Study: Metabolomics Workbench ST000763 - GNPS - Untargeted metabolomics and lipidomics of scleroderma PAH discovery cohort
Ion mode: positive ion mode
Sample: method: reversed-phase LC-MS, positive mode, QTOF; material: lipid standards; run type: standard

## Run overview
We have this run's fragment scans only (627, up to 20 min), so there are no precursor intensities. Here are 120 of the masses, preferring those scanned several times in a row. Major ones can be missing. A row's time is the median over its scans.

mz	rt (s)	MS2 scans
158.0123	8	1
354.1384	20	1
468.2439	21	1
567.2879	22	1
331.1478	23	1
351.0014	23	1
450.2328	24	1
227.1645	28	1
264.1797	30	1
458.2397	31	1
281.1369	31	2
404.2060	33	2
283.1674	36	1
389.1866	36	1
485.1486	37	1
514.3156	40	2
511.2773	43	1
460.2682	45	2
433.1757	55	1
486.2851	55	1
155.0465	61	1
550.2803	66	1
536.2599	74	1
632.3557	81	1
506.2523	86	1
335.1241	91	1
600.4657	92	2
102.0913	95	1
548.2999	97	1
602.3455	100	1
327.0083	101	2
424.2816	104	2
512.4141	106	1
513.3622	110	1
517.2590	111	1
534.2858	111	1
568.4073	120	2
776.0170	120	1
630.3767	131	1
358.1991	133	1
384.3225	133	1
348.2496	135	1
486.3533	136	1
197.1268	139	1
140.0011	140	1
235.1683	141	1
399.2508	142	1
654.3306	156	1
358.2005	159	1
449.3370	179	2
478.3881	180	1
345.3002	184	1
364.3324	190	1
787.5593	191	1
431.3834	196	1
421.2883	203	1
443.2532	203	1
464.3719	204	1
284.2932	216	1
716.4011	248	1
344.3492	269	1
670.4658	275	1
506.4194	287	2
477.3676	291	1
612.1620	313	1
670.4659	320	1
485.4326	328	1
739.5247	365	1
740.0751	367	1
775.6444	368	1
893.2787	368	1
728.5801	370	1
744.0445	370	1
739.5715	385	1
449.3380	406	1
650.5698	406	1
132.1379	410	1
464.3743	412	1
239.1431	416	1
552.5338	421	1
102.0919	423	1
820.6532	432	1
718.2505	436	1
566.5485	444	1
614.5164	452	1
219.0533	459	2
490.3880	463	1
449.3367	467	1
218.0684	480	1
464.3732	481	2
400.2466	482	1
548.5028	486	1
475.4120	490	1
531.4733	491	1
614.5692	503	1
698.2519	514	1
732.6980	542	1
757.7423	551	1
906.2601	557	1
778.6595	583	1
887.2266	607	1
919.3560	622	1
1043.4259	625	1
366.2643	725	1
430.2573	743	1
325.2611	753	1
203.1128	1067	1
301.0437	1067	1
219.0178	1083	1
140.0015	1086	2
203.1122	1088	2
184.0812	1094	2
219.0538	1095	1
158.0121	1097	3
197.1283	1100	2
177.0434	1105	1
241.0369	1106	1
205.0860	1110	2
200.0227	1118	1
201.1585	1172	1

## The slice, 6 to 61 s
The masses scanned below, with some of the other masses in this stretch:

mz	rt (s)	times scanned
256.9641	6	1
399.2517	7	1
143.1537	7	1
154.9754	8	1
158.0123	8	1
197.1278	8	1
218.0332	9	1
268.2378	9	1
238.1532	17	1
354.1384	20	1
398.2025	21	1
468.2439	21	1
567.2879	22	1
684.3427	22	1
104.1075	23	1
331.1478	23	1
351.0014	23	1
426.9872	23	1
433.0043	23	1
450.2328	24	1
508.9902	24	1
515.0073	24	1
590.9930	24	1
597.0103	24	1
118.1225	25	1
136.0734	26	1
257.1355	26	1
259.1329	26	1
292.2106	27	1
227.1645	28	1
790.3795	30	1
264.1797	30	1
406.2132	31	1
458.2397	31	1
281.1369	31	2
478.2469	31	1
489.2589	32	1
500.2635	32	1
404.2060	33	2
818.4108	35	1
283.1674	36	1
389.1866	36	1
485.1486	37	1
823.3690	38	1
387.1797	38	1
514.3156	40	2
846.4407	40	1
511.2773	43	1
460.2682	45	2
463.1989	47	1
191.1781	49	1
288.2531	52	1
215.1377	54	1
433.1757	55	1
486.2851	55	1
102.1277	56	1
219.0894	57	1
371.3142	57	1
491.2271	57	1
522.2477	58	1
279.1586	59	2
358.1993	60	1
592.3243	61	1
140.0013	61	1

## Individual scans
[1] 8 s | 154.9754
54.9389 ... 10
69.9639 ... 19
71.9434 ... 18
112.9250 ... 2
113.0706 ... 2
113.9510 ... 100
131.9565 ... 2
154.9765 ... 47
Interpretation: Likely inorganic or metal-containing ion.

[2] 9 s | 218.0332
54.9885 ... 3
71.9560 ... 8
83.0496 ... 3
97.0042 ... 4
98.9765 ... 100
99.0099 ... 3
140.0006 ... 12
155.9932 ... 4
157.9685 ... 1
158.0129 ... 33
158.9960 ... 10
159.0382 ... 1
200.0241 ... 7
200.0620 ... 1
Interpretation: Probably not a sample metabolite as such: calcium adduct ion, CaC6H12NO5+.

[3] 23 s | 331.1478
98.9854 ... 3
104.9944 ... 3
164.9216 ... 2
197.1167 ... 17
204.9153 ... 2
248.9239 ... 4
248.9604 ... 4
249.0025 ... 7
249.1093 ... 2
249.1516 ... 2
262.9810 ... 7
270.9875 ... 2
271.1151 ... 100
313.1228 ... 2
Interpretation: Tentative formulas, best first: C12H24N2NaO7+ 0.15.

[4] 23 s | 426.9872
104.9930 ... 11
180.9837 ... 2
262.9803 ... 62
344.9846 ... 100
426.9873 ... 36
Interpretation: Likely inorganic or metal-containing ion.

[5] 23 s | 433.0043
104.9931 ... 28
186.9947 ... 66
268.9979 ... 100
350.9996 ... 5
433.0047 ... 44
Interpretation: Probably not a sample metabolite as such: salt cluster ion, C10H15O10Na6+.

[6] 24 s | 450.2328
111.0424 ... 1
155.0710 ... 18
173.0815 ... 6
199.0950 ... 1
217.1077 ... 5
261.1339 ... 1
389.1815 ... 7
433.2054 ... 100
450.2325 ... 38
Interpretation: Likely 1,4,7,14,17,20-hexaoxacyclohexacosane-8,13,21,26-tetrone, O=C1CCCCC(=O)OCCOCCOC(=O)CCCCC(=O)OCCOCCO1 (C20H32O10, [M+NH4]+). Likely class: Carboxylic acids and derivatives.
Annotated peaks: 155.0710: C8H11O3+ | 173.0815: C8H13O4+ | 217.1077: C10H17O5+ | 389.1815: C18H29O9+ (loss of C2H7NO) | 433.2054: C20H33O10+ (loss of NH3) | 450.2325: C20H36NO10+ precursor
Structure candidates for C20H32O10 [M+NH4]+, most likely first: 1,4,7,14,17,20-hexaoxacyclohexacosane-8,13,21,26-tetrone, O=C1CCCCC(=O)OCCOCCOC(=O)CCCCC(=O)OCCOCCO1 0.74 | not listed 0.26

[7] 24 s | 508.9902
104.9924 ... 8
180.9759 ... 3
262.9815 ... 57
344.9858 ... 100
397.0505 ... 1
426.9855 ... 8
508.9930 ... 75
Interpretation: Likely inorganic or metal-containing ion.

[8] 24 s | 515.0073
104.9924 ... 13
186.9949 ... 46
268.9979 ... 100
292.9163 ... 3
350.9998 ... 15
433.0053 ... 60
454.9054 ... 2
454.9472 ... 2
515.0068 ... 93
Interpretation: Probably not a sample metabolite as such: salt cluster ion, C12H18O12Na7+.

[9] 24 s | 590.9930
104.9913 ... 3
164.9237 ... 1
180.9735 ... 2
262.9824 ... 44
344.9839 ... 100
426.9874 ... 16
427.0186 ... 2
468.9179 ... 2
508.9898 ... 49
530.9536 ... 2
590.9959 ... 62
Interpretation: Likely inorganic or metal-containing ion.

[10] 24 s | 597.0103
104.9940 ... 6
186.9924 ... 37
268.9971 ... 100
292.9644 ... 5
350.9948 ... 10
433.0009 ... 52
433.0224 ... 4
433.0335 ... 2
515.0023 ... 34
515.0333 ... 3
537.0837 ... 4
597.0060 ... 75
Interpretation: Probably not a sample metabolite as such: salt cluster ion, C14H21O14Na8+.

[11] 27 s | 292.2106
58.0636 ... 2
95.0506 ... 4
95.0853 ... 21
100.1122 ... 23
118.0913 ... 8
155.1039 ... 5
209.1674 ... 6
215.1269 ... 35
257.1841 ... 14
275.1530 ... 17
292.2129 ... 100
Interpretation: Tentative formulas, best first: C14H30NO5+ 0.29. By mass alone: 100.1122 C6H14N+, 95.0853 C7H11+.

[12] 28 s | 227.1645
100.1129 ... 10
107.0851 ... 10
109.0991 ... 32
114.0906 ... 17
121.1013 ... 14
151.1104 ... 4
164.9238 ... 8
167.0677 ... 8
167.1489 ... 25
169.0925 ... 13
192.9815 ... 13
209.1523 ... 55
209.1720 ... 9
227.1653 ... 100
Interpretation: Best ion formula, uncertain: C13H23O3+.

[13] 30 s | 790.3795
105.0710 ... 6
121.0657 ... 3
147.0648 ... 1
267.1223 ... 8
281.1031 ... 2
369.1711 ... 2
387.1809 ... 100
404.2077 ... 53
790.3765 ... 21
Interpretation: Ion C44H56NO12+, likely [2M+NH4]+ of C22H26O6; structure open. This ion alone may not settle the call.
Annotated peaks: 105.0710: C8H9+ | 267.1223: C14H19O5+ | 387.1809: C22H27O6+ | 404.2077: C22H30NO6+ | 790.3765: C44H56NO12+ precursor

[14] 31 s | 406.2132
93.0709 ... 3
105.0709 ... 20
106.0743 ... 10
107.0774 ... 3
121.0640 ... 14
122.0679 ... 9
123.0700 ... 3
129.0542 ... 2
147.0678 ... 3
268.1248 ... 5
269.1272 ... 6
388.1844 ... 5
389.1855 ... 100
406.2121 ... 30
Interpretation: Best ion formula, uncertain: C22H30NO6+. What was isolated is the M+2 isotope of that ion.

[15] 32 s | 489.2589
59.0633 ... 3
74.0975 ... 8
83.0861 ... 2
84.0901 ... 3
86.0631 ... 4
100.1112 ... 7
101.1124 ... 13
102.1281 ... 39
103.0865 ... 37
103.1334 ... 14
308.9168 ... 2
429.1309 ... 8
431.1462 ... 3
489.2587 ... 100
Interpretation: By mass alone: 103.0865 C4H11N2O+, 102.1281 C6H16N+, 100.1112 C6H14N+, 83.0861 C6H11+, 74.0975 C4H12N+.

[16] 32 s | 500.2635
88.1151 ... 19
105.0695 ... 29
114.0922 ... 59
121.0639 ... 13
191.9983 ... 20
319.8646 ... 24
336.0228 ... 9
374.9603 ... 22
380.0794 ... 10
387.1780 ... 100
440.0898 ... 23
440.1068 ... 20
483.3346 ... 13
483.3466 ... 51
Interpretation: By mass alone: 114.0922 C6H12NO+, 105.0695 C8H9+.

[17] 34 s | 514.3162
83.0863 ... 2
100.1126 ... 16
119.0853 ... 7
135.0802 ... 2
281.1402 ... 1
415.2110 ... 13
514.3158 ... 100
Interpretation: Tentative formulas, best first: C30H44NO6+ 0.58. Under C30H44NO6+: fragments: 415.2110 C24H31O6+, 281.1402 C15H21O5+, 135.0802 C9H11O+, 119.0853 C9H11+, 100.1126 C6H14N+, 83.0863 C6H11+.

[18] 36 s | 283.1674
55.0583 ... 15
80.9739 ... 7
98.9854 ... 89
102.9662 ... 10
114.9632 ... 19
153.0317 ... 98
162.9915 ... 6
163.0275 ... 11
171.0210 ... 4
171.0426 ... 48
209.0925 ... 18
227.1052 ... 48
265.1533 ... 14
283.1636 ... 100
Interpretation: Tentative formulas, best first: C12H28O5P+ 0.85. The first would be C12H27O5P as [M+H]+. Under C12H28O5P+: assigned product ions: 227.1052 C8H20O5P+, 209.0925 C8H18O4P+, 171.0426 C4H12O5P+, 153.0317 C4H10O4P+, 98.9854 H4O4P+, 80.9739 H2O3P+. Precursor loses C4H8 to 227.1052.

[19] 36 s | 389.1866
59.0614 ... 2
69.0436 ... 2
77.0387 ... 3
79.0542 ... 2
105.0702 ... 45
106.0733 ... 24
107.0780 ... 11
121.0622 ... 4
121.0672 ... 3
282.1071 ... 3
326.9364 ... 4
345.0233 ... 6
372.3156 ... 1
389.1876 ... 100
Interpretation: By mass alone: 105.0702 C8H9+, 77.0387 C6H5+.

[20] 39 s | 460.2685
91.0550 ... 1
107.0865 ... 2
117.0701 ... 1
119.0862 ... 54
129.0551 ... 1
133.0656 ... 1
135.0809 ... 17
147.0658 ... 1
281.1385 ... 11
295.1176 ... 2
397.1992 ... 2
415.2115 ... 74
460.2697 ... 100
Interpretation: Best ion formula, uncertain: C26H38NO6+.
Annotated peaks: 119.0862: C9H11+ | 135.0809: C9H11O+ | 281.1385: C15H21O5+ | 415.2115: C24H31O6+ (loss of C2H7N) | 460.2697: C26H38NO6+ precursor

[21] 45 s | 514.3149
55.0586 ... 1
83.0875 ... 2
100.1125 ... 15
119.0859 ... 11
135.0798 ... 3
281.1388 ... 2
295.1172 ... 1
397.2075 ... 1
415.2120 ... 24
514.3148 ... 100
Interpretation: Tentative formulas, best first: C30H44NO6+ 0.35. By mass alone: 119.0859 C9H11+, 100.1125 C6H14N+.

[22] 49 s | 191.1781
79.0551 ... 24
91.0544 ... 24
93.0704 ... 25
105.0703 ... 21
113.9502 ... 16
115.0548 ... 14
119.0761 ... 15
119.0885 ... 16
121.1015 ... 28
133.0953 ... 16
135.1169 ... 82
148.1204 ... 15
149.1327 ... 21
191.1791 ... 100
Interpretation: The ion is C14H23+. A better scan would help confirm this.
Annotated peaks: 79.0551: C6H7+ | 91.0544: C7H7+ | 93.0704: C7H9+ (loss of C7H14) | 105.0703: C8H9+ (loss of C6H14) | 121.1015: C9H13+ (loss of C5H10) | 135.1169: C10H15+ (loss of C4H8) | 149.1327: C11H17+ (loss of C3H6) | 191.1791: C14H23+ precursor

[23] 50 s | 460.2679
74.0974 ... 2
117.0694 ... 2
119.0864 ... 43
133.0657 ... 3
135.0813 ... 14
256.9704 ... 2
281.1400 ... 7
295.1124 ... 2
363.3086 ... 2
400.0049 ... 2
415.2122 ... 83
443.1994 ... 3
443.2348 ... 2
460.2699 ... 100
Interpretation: Best ion formula, uncertain: C26H38NO6+.
Annotated peaks: 119.0864: C9H11+ | 135.0813: C9H11O+ | 281.1400: C15H21O5+ | 415.2122: C24H31O6+ (loss of C2H7N) | 460.2699: C26H38NO6+ precursor

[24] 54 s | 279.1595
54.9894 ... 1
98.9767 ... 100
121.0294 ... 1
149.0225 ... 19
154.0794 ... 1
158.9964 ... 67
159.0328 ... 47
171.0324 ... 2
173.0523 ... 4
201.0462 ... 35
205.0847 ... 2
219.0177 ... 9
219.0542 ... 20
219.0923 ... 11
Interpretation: Probably not a sample metabolite as such: calcium adduct ion, CaC10H27N2O4+.

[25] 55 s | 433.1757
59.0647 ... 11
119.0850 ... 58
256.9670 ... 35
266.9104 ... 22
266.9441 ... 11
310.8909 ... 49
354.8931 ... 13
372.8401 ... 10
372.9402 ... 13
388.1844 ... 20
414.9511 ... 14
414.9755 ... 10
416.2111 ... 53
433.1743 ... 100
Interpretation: Best ion formula, uncertain: C25H25N2O5+.

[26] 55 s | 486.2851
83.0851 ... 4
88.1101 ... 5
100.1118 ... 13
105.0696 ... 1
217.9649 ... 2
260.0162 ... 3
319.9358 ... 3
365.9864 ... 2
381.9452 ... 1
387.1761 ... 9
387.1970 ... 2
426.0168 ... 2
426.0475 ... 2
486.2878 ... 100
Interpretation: By mass alone: 105.0696 C8H9+, 100.1118 C6H14N+, 83.0851 C6H11+.

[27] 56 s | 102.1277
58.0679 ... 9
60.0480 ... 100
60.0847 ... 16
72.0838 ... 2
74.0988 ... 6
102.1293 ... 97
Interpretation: Best ion formula, uncertain: C6H16N+.

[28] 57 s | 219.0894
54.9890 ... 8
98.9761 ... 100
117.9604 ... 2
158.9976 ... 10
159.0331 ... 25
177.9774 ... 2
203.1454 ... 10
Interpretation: Likely metal adduct ion.

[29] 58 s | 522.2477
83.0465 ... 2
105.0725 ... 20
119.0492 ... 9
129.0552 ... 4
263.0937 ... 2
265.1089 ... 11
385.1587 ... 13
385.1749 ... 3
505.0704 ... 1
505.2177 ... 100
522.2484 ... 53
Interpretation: Tentative formulas, best first: C26H40N3O4S2+ 0.09.

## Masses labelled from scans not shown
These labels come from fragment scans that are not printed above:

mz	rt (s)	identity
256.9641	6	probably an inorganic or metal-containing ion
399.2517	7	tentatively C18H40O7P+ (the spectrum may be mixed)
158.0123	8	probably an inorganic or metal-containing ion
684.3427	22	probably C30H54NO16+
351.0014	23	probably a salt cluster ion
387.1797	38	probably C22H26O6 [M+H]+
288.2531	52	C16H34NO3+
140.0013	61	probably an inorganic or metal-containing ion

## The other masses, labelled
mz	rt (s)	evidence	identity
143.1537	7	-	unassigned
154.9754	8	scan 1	probably an inorganic or metal-containing ion
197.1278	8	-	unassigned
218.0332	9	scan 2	probably a calcium adduct ion
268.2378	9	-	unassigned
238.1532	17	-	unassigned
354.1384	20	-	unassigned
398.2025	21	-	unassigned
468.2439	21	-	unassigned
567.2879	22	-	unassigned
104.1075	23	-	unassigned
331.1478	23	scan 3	unassigned
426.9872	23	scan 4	probably an inorganic or metal-containing ion
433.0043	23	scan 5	probably a salt cluster ion
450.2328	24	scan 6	likely 1,4,7,14,17,20-hexaoxacyclohexacosane-8,13,21,26-tetrone, C20H32O10 [M+NH4]+, usually a lab contaminant
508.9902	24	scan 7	probably an inorganic or metal-containing ion
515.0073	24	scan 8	probably a salt cluster ion
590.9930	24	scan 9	probably an inorganic or metal-containing ion
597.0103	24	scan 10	probably a salt cluster ion
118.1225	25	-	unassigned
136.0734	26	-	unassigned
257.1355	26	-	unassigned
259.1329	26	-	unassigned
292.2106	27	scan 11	unassigned
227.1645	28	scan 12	tentatively C13H23O3+
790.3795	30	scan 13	probably C22H26O6 [2M+NH4]+
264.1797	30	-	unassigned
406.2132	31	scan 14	perhaps an isotope peak of C22H30NO6+
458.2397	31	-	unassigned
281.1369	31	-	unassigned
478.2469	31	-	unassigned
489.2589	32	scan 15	unassigned
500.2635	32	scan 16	unassigned
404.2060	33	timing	probably [M+NH4]+ of the molecule that gives 387.1797 (C22H26O6)
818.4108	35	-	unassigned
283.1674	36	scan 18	unassigned
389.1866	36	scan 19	unassigned
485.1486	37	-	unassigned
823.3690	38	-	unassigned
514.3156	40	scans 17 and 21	unassigned
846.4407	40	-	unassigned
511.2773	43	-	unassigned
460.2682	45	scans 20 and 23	tentatively C26H38NO6+
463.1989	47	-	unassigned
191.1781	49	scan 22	probably C14H23+
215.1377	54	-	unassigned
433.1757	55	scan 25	tentatively C25H25N2O5+
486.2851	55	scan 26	unassigned
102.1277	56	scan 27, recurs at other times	tentatively C6H16N+ (perhaps background, or a peak's tail)
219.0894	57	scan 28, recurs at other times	probably a metal adduct ion (perhaps background, or a peak's tail)
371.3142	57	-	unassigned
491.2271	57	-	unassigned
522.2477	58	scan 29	unassigned
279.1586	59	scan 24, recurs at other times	probably a calcium adduct ion (perhaps background, or a peak's tail)
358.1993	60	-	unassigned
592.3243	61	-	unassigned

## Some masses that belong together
- At 38 s, 2 masses probably come from one molecule, C22H26O6: 387.1797 [M+H]+ and 404.2060 [M+NH4]+.